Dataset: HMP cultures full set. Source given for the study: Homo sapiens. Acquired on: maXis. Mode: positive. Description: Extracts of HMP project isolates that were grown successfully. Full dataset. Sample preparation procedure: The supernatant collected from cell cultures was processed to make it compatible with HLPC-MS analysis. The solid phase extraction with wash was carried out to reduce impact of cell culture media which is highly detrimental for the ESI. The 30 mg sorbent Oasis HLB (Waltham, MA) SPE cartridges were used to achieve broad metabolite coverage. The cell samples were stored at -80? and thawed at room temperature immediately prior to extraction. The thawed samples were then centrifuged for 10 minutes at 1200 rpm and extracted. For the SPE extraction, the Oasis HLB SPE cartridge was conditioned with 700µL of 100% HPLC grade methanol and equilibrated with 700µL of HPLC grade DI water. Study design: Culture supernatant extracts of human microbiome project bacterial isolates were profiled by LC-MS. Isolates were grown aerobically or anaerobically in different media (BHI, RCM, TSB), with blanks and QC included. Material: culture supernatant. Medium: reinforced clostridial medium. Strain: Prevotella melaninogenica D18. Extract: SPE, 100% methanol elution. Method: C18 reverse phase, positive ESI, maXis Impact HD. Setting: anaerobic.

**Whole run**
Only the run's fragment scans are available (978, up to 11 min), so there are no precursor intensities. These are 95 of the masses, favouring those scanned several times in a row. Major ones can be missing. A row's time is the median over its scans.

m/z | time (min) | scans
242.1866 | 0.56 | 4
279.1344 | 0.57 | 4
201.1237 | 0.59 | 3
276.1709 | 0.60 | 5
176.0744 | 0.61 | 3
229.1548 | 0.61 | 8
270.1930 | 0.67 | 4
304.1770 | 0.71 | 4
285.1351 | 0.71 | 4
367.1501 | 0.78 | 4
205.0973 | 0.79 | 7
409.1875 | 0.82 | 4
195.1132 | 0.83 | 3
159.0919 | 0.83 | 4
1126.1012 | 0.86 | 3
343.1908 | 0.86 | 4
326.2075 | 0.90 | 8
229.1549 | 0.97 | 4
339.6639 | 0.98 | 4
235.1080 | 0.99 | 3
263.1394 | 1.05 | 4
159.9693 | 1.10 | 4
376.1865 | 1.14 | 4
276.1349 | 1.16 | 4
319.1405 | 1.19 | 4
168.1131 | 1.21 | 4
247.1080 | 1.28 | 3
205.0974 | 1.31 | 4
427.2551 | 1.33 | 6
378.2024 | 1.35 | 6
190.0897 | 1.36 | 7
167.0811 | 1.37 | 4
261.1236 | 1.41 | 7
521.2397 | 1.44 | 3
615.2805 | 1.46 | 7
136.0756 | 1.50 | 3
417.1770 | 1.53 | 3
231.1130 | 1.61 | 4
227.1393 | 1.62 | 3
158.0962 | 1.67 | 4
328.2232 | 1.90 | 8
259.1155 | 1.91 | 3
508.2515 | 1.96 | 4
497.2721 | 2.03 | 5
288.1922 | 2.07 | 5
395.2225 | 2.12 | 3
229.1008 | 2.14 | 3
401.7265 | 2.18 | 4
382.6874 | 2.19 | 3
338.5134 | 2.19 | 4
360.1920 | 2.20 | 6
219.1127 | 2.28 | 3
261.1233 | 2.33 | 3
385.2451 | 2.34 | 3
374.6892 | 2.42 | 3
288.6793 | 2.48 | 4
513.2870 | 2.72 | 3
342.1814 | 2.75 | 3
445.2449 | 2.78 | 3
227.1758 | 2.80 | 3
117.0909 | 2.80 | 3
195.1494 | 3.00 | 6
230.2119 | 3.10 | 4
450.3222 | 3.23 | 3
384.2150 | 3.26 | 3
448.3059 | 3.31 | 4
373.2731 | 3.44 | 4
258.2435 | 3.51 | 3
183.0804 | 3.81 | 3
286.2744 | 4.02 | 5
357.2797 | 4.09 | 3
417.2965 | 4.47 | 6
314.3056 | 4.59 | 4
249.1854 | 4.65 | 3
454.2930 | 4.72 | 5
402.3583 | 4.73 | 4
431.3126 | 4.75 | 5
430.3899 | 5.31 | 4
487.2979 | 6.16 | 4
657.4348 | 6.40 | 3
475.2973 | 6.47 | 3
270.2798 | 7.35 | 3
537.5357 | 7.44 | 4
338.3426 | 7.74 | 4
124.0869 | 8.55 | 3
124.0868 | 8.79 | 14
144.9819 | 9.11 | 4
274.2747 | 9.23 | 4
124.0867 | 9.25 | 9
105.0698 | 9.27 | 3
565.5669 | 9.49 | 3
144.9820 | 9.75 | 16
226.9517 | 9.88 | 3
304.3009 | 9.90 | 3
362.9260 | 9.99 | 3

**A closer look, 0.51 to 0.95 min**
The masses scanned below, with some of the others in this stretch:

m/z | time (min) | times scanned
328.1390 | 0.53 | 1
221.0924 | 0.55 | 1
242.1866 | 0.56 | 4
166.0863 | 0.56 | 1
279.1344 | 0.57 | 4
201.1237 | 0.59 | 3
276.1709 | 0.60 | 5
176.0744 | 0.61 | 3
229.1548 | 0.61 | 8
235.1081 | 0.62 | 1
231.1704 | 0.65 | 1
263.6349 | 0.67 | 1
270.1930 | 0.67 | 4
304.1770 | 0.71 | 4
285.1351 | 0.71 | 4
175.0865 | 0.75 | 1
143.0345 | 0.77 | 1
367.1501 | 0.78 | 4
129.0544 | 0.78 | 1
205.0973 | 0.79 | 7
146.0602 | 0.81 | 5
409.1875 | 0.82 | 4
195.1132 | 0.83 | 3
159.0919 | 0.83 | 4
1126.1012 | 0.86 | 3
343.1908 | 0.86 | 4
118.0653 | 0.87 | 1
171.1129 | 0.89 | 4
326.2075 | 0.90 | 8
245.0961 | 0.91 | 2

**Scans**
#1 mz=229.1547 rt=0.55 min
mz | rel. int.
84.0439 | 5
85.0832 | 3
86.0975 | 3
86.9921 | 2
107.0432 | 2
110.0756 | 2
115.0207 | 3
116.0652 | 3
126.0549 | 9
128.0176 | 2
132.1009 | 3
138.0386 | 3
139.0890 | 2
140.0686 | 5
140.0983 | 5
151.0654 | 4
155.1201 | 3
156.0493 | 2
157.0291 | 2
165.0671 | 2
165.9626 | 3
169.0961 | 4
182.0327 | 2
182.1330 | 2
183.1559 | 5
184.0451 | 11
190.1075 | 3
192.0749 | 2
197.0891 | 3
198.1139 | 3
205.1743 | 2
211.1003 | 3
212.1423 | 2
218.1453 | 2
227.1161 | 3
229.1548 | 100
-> The ion is C11H21N2O3+. This scan alone may not settle the call.

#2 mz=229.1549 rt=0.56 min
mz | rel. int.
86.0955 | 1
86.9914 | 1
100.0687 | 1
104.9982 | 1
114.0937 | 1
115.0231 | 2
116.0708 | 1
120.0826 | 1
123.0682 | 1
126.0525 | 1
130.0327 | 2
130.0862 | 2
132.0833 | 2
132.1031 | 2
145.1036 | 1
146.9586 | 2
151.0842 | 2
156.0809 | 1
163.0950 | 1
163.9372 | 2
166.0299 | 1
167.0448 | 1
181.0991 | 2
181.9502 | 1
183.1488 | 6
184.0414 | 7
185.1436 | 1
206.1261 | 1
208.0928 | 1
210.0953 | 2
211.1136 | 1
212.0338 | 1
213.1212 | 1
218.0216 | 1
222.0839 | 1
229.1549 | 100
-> The ion is C11H21N2O3+. This scan alone may not settle the call.

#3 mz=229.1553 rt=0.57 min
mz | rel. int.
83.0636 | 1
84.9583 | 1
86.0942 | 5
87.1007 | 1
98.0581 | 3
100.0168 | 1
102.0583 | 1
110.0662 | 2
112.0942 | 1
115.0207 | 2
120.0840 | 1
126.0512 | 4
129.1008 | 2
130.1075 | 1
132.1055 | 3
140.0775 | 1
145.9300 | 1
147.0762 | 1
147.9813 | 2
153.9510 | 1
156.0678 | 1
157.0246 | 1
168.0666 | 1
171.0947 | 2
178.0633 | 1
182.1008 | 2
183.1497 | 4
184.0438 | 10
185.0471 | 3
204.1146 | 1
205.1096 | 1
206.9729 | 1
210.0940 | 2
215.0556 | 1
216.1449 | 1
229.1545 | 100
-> The ion is C11H21N2O3+. This scan alone may not settle the call.

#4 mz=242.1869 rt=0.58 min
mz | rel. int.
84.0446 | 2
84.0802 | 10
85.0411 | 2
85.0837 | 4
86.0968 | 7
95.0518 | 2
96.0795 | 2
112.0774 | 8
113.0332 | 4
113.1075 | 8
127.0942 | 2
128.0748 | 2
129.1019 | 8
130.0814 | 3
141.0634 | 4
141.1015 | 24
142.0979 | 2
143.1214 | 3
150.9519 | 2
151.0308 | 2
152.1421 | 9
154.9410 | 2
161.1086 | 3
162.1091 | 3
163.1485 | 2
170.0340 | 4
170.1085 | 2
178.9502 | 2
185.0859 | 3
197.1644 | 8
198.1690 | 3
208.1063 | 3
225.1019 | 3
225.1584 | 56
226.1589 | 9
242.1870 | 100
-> The ion is C12H24N3O2+. This scan alone may not settle the call. (p = 0.96).
Structure candidates, most likely first:
  H-Lys-Leu-OH, CC(C)CC(NC(=O)C(N)CCCCN)C(=O)O as [M+H-H2O]+: 0.18
  3-(4-aminobutyl)-6-(2-methylpropyl)piperazine-2,5-dione, CC(C)CC1NC(=O)C(CCCCN)NC1=O as [M+H]+: 0.03
  something else: 0.79
Peaks:
  242.1870: C12H24N3O2+ precursor
  225.1584: C12H21N2O2+
  197.1644: C11H21N2O+
  161.1086: C10H13N2+
  141.1015: C7H13N2O+
  129.1019: C6H13N2O+
  113.1075: C6H13N2+
  86.0968: C5H12N+
  84.0802: C5H10N+
  84.0446: C4H6NO+

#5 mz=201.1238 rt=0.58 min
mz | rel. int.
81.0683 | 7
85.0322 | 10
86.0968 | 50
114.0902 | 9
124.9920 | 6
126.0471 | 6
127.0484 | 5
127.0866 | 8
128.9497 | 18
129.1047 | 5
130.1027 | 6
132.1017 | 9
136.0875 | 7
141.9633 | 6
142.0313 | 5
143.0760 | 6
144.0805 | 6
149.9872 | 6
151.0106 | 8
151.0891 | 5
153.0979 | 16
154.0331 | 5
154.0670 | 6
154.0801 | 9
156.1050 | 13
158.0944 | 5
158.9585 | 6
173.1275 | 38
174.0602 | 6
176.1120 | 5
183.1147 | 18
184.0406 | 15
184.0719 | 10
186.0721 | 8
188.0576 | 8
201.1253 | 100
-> Best ion formula, uncertain: C9H17N2O3+.

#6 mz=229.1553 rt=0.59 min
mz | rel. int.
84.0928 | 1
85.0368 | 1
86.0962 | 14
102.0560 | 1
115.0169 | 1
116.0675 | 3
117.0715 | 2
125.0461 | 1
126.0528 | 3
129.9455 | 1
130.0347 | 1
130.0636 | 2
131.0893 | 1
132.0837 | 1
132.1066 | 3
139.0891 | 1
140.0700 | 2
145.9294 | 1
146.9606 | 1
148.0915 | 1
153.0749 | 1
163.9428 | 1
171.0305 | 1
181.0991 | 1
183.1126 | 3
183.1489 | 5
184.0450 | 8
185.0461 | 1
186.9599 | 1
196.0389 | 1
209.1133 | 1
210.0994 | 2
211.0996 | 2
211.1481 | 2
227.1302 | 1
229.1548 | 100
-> C11H21N2O3+; most likely C11H20N2O3 as [M+H]+. No structure assigned. This scan alone may not settle the call. (p = 0.81).
Structure candidates for C11H20N2O3 [M+H]+, most likely first:
  2-[(2-amino-4-methylpentanoyl)amino]pent-4-enoic acid, C=CCC(NC(=O)C(N)CC(C)C)C(=O)O: 0.16
  Leucylproline, CC(C)CC(N)C(=O)N1CCCC1C(=O)O: 0.03
  something else: 0.81
Peaks:
  229.1548: C11H21N2O3+ precursor
  183.1489: C10H19N2O+
  183.1126: C9H15N2O2+
  140.0700: C7H10NO2+
  102.0560: C4H8NO2+
  86.0962: C5H12N+

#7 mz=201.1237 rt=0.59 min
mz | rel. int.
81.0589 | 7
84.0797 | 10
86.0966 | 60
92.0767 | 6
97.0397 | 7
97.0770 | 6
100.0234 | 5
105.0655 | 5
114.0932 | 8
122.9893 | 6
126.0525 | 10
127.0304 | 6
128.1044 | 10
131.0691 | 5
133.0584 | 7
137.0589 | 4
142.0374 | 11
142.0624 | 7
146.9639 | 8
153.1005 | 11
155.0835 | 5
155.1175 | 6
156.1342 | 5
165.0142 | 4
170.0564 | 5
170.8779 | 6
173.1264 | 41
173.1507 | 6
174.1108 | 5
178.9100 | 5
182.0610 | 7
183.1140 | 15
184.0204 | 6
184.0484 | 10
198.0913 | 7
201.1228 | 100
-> C9H17N2O3+; most likely C9H16N2O3 as [M+H]+. No structure assigned.

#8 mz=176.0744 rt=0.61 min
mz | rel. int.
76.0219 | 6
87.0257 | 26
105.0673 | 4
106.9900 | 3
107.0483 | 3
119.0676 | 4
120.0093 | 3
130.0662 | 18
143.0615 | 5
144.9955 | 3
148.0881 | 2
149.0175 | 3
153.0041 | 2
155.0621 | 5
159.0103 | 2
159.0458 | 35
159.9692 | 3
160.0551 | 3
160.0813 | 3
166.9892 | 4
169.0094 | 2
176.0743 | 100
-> The ion is C7H14NO2S+. This scan alone may not settle the call.

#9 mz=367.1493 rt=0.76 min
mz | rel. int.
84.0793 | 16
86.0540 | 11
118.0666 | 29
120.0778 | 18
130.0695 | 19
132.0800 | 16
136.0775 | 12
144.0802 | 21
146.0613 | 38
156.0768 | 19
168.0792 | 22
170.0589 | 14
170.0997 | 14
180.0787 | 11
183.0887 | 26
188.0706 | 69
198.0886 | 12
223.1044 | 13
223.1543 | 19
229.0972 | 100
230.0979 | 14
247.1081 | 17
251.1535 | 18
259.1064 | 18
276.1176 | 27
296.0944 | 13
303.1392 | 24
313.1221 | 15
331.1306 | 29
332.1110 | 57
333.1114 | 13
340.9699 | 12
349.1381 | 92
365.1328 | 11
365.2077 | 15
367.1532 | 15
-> [M+H]+ of C17H22N2O7; probably 1-beta-D-Glucopyranosyl-L-tryptophan, NC(Cc1cn(C2OC(CO)C(O)C(O)C2O)c2ccccc12)C(=O)O or a near isomer. (p = 0.72).
Structure candidates for C17H22N2O7 [M+H]+, most likely first:
  1-beta-D-Glucopyranosyl-L-tryptophan, NC(Cc1cn(C2OC(CO)C(O)C(O)C2O)c2ccccc12)C(=O)O: 0.10
  Tryptophan 2-C-mannoside, NC(Cc1c(C2OC(CO)C(O)C(O)C2O)[nH]c2ccccc12)C(=O)O: 0.10
  something else: 0.80
Peaks:
  367.1532: C17H23N2O7+ precursor
  349.1381: C17H21N2O6+
  332.1110: C17H18NO6+
  331.1306: C17H19N2O5+
  259.1064: C14H15N2O3+
  251.1535: C14H21NO3+•
  247.1081: C13H15N2O3+
  229.0972: C13H13N2O2+
  198.0886: C10H14O4+•
  188.0706: C11H10NO2+
  183.0887: C9H13NO3+•
  180.0787: C10H12O3+•
  170.0589: C8H10O4+•
  168.0792: C9H12O3+•
  146.0613: C9H8NO+
  144.0802: C10H10N+
  132.0800: C9H10N+

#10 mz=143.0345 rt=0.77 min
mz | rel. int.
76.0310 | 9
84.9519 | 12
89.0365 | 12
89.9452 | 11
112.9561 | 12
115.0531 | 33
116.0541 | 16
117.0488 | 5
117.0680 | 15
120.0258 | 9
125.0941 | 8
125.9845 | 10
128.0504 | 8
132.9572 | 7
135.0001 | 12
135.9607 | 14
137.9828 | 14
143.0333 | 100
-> Best ion formula, uncertain: C6H7O4+. This scan alone may not settle the call.

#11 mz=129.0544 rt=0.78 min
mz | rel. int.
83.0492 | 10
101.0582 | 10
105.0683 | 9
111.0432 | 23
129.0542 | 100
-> C6H9O3+; most likely C6H8O3 as [M+H]+. No structure assigned. (p = 0.91).
Structure candidates for C6H8O3 [M+H]+, most likely first:
  2-(hydroxymethyl)-2,5-dihydropyran-6-one, O=C1CC=CC(CO)O1: 0.08
  2-(hydroxymethyl)-4-methyl-2H-furan-5-one, CC1=CC(CO)OC1=O: 0.05
  something else: 0.87
Peaks:
  129.0542: C6H9O3+ precursor
  111.0432: C6H7O2+
  83.0492: C5H7O+

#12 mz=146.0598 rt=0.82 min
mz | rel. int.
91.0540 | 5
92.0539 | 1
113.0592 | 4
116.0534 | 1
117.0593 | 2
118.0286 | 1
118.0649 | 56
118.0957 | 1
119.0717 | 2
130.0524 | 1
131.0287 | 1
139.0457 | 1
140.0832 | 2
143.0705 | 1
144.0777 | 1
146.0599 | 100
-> The ion is C9H8NO+. This scan alone may not settle the call. (p = 0.98).
Peaks:
  146.0599: C9H8NO+ precursor
  118.0649: C8H8N+
  91.0540: C7H7+

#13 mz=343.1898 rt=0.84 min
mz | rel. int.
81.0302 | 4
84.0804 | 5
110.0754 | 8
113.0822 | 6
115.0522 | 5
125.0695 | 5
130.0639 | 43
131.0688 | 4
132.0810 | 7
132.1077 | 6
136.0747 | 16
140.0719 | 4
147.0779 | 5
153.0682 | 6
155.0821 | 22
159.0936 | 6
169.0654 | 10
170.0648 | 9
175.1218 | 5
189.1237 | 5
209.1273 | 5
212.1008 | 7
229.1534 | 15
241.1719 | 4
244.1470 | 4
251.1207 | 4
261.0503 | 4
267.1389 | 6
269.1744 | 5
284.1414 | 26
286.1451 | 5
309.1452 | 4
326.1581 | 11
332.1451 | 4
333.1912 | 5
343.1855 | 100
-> Best ion formula, uncertain: C17H23N6O2+. This scan alone may not settle the call. (p = 0.53).
Structure candidates for C17H22N6O2 [M+H]+, most likely first:
  NC(N)=NCCCC1NC(=O)C(Cc2c[nH]c3ccccc23)NC1=O: 0.27
  something else: 0.73
Peaks:
  343.1855: C17H23N6O2+ precursor
  309.1452: C16H17N6O+
  284.1414: C16H18N3O2+
  267.1389: C16H17N3O+•
  212.1008: C7H12N6O2+•
  169.0654: C12H9O+
  155.0821: C7H11N2O2+
  140.0719: C7H10NO2+
  132.0810: C9H10N+
  113.0822: C4H9N4+
  84.0804: C5H10N+

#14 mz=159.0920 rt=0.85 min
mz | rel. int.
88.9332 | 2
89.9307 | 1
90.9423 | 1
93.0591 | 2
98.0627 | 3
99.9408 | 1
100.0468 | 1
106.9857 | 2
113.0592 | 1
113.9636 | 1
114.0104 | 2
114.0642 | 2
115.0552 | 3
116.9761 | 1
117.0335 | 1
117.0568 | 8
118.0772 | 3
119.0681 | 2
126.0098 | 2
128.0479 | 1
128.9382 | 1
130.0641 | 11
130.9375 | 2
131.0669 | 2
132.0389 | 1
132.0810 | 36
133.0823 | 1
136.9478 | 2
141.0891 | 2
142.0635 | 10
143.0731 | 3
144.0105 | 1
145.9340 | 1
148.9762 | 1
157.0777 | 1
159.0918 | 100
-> C10H11N2+; most likely C10H10N2 as [M+H]+. No structure assigned. This scan alone may not settle the call. (p = 0.90).
Structure candidates for C10H10N2 [M+H]+, most likely first:
  1,2,3,4-tetrahydropyrrolo[2,3-b]indole, c1ccc2c3c([nH]c2c1)NCC3: 0.26
  4-(1H-pyridin-4-ylidene)-1H-pyridine, C1=CC(=C2C=CNC=C2)C=CN1: 0.06
  3-(aziridin-2-yl)-1H-indole, c1ccc2c(C3CN3)c[nH]c2c1: 0.04
  1,2,3,4-tetrahydropyrrolo[3,4-b]indole, c1ccc2c3c([nH]c2c1)CNC3: 0.04
  2-(1H-indol-3-yl)ethanimine, N=CCc1c[nH]c2ccccc12: 0.03
  something else: 0.57
Peaks:
  159.0918: C10H11N2+ precursor
  132.0810: C9H10N+
  130.0641: C9H8N+
  117.0568: C8H7N+•
  115.0552: C9H7+

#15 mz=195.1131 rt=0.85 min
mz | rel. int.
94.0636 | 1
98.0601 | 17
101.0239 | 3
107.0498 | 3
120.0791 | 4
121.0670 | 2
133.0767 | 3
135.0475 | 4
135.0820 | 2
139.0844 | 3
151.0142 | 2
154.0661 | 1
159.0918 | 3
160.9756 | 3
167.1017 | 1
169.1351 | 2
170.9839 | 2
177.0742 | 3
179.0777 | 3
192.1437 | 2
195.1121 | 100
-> Best ion formula, uncertain: C10H15N2O2+.

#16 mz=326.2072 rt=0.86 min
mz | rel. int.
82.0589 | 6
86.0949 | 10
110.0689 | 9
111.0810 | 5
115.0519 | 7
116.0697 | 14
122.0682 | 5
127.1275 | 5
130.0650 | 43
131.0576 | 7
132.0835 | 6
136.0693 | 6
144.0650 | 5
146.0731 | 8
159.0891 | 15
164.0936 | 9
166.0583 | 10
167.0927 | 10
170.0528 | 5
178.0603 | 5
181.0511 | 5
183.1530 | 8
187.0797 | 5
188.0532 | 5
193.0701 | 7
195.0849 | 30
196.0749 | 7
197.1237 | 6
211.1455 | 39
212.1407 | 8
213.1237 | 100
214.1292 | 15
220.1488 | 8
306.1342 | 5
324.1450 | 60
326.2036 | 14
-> C16H28N3O4+; most likely C16H27N3O4 as [M+H]+. No structure assigned. (p = 0.84).
Structure candidates for C16H27N3O4 [M+H]+, most likely first:
  Ile-Pro-Pro, CCC(C)C(N)C(=O)N1CCCC1C(=O)N1CCCC1C(=O)O: 0.38
  Leu-Pro-Pro, CC(C)CC(N)C(=O)N1CCCC1C(=O)N1CCCC1C(=O)O: 0.23
  something else: 0.39
Peaks:
  213.1237: C10H17N2O3+
  211.1455: C11H19N2O2+
  181.0511: C9H9O4+
  178.0603: C8H8N3O2+
  144.0650: C6H10NO3+
  130.0650: C9H8N+
  116.0697: C5H10NO2+
  111.0810: C7H11O+

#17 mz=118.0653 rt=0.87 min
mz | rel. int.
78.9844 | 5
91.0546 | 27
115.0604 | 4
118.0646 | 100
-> Best ion formula, uncertain: C8H8N+. (p = 0.89).
Peaks:
  118.0646: C8H8N+ precursor
  91.0546: C7H7+

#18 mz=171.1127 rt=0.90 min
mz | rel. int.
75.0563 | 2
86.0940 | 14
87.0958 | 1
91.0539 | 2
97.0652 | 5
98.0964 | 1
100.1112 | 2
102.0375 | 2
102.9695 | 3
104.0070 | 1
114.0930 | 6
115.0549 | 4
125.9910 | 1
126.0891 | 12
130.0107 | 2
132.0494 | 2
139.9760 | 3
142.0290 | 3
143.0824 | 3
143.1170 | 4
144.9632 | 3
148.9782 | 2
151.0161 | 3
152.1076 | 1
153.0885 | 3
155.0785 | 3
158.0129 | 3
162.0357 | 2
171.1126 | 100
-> C8H15N2O2+; most likely C8H14N2O2 as [M+H]+. No structure assigned.

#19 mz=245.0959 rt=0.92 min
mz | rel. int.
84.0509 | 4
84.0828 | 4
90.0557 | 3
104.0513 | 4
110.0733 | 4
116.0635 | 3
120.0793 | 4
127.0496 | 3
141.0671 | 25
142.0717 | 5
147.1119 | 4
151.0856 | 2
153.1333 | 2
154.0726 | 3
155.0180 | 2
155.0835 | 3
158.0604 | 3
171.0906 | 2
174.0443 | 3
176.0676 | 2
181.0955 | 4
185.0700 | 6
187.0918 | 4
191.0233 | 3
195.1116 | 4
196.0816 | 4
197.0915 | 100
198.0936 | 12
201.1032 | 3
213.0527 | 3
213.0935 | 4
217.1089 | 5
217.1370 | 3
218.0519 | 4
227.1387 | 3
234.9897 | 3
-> [M+H]+ of C10H16N2O3S; a weak lead is CSCCC1NC(=O)C2CC(O)CN2C1=O or something close to it. (p = 0.56).
Peaks:
  197.0915: C9H13N2O3+
  141.0671: C6H9N2O2+

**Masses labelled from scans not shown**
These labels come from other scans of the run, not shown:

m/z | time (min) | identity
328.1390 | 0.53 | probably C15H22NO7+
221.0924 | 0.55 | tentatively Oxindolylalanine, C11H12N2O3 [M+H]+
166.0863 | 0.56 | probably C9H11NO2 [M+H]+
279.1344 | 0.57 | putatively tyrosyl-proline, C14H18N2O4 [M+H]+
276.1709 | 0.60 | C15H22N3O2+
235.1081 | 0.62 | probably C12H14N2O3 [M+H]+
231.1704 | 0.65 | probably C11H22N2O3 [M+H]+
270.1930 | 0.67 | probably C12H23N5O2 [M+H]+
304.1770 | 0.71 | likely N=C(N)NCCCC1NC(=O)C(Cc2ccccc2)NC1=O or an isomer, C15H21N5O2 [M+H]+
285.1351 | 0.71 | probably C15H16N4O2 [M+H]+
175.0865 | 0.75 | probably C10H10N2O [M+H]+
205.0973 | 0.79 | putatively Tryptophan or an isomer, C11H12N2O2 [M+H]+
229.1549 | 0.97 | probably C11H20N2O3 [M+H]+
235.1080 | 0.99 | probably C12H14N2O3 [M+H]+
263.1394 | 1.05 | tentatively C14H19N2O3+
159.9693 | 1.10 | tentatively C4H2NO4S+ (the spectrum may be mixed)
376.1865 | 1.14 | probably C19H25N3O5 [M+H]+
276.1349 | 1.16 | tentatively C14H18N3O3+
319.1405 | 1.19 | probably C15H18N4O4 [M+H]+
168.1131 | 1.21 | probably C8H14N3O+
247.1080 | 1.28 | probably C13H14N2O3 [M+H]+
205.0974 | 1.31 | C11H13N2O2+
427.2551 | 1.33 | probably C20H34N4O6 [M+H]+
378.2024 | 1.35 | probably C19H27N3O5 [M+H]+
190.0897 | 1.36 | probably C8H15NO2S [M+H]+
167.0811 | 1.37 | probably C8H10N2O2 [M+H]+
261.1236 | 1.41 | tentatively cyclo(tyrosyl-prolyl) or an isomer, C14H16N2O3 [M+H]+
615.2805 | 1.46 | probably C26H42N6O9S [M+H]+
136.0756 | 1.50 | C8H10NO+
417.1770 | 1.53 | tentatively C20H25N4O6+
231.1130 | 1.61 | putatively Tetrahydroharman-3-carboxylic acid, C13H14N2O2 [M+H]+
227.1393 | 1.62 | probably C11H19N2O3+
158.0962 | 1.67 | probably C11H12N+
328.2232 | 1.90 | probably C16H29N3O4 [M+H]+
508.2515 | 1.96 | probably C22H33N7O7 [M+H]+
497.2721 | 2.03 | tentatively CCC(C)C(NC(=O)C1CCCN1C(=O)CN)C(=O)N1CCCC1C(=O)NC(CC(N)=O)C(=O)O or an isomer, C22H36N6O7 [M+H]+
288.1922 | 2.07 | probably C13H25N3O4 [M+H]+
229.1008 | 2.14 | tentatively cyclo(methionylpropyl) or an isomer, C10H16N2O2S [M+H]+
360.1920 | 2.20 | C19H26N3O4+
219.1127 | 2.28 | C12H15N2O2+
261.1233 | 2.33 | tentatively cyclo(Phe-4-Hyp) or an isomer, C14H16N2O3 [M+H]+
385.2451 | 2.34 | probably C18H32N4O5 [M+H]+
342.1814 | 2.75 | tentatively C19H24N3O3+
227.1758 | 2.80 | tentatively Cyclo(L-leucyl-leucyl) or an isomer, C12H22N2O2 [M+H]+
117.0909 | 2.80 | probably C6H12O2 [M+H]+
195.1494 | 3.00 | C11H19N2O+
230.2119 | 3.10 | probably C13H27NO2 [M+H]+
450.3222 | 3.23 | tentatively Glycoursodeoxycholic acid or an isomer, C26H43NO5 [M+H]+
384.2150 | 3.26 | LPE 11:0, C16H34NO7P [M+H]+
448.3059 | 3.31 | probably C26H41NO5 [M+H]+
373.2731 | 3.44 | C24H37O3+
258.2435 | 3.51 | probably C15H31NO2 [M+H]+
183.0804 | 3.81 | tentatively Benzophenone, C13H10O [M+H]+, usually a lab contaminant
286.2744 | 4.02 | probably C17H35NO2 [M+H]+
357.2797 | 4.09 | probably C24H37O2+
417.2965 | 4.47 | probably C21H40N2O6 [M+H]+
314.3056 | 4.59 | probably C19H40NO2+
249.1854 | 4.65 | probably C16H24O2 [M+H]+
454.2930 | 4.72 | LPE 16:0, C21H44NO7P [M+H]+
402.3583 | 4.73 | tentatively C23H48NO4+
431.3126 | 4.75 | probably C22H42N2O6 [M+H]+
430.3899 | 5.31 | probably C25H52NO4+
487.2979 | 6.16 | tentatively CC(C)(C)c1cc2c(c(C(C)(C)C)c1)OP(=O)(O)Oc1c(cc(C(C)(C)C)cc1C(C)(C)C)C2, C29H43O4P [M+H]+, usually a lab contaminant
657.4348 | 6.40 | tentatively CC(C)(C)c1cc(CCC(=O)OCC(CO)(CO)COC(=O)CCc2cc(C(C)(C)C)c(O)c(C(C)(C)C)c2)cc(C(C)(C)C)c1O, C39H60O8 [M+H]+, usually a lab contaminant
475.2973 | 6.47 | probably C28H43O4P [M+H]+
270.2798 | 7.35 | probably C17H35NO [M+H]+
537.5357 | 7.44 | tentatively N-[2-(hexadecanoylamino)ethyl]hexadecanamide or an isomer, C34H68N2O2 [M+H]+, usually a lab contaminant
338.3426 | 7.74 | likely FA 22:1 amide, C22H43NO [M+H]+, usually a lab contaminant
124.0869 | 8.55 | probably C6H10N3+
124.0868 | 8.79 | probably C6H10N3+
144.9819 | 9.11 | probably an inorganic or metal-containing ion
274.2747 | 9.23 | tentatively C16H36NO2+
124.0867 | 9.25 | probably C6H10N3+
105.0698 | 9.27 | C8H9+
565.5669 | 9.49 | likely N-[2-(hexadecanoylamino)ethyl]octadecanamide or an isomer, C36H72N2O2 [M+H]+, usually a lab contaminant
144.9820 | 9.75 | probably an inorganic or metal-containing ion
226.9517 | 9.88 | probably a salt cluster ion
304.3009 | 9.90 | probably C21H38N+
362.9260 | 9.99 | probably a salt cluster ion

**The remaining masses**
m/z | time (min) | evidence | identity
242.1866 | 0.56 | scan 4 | probably C12H24N3O2+
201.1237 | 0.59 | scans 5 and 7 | probably C9H16N2O3 [M+H]+
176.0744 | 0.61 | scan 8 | probably C7H14NO2S+
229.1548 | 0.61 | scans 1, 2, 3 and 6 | probably C11H20N2O3 [M+H]+
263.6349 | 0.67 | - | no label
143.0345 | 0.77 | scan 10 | tentatively C6H7O4+
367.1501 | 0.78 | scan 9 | likely 1-beta-D-Glucopyranosyl-L-tryptophan or an isomer, C17H22N2O7 [M+H]+
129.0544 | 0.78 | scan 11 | probably C6H8O3 [M+H]+
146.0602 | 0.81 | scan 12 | probably C9H8NO+
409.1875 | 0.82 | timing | probably [2M+H]+ of the molecule that gives 205.0973 (putatively Tryptophan or an isomer)
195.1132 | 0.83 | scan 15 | tentatively C10H15N2O2+
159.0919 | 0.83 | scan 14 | probably C10H10N2 [M+H]+
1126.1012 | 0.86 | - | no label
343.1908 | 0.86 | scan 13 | tentatively C17H23N6O2+
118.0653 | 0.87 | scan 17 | tentatively C8H8N+
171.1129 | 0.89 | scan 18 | probably C8H14N2O2 [M+H]+
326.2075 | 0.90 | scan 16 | probably C16H27N3O4 [M+H]+
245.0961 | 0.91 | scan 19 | tentatively CSCCC1NC(=O)C2CC(O)CN2C1=O or an isomer, C10H16N2O3S [M+H]+
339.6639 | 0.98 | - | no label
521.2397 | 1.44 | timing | probably [2M+H]+ of the molecule that gives 261.1236 (tentatively cyclo(tyrosyl-prolyl) or an isomer)
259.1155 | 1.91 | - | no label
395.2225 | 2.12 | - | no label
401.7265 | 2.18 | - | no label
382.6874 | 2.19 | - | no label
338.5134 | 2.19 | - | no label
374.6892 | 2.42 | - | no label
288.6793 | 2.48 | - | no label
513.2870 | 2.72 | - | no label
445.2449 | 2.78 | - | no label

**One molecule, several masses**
- At 0.79 min, 2 masses probably come from one molecule, putatively Tryptophan or an isomer (C11H12N2O2): 205.0973 [M+H]+ and 409.1875 [2M+H]+.
- At 1.41 min, 2 masses probably come from one molecule, tentatively cyclo(tyrosyl-prolyl) or an isomer (C14H16N2O3): 261.1236 [M+H]+ and 521.2397 [2M+H]+.